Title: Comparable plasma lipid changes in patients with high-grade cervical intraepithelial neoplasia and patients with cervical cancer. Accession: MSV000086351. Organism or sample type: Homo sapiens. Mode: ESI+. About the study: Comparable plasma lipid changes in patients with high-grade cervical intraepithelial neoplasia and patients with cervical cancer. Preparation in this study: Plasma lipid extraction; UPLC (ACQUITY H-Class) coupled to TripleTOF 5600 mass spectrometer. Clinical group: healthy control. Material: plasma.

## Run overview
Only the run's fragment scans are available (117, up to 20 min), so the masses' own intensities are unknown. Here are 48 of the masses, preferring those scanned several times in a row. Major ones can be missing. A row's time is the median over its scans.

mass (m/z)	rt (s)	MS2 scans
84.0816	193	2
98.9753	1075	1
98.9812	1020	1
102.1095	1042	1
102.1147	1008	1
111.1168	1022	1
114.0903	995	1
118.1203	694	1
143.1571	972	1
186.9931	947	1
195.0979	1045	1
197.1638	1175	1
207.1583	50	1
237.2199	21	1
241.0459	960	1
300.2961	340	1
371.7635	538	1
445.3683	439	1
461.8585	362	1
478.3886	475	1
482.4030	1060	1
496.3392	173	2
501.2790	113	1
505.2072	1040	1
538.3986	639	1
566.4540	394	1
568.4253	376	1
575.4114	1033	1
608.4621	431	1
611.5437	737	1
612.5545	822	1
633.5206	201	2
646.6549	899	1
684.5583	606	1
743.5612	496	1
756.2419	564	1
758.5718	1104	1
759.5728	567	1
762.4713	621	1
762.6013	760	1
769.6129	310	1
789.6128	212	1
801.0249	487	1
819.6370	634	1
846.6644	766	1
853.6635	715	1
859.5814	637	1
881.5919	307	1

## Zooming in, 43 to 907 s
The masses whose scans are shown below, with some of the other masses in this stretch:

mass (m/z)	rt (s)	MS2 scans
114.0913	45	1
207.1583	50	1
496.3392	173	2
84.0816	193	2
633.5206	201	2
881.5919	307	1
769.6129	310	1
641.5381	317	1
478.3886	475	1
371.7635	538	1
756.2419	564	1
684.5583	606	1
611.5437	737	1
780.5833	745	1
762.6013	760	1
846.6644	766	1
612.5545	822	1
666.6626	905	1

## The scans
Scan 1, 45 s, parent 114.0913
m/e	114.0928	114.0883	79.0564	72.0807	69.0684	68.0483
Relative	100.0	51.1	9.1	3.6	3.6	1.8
Ion C6H12NO+, likely [M+H]+ of C6H11NO; structure open.

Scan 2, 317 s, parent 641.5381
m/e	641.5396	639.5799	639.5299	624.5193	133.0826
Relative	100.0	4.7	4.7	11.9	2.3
Reads as inorganic or metal-containing ion. (p = 0.65)

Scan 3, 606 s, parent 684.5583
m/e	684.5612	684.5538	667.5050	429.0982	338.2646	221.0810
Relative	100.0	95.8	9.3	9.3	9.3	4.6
Tentative composition C43H74NO5+.

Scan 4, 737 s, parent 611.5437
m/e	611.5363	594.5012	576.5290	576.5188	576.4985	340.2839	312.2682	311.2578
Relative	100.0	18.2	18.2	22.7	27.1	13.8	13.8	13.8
Reads as inorganic or metal-containing ion. (p = 0.65)

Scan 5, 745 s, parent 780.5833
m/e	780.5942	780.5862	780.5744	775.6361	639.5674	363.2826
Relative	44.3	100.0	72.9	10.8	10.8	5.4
Tentative composition C45H83NO7P+. (p = 0.54).
Fragment ions: 639.5674 C43H75O3+ | 780.5862 precursor | 780.5942 precursor

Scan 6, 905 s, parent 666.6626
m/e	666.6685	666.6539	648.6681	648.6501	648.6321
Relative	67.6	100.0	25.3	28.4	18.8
Reads as inorganic or metal-containing ion. (p = 0.65)

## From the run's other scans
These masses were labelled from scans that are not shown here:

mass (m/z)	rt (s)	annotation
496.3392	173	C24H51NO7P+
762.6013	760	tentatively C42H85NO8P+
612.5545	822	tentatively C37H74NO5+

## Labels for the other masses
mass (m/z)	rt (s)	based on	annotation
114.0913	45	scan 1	probably C6H11NO [M+H]+
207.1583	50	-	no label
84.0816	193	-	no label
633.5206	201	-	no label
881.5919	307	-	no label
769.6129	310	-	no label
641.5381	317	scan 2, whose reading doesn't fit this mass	no label
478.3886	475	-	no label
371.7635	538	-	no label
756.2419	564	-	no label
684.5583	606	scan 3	tentatively C43H74NO5+
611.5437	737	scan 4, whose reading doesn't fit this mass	no label
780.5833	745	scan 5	tentatively C45H83NO7P+
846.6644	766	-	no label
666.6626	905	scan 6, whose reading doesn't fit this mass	no label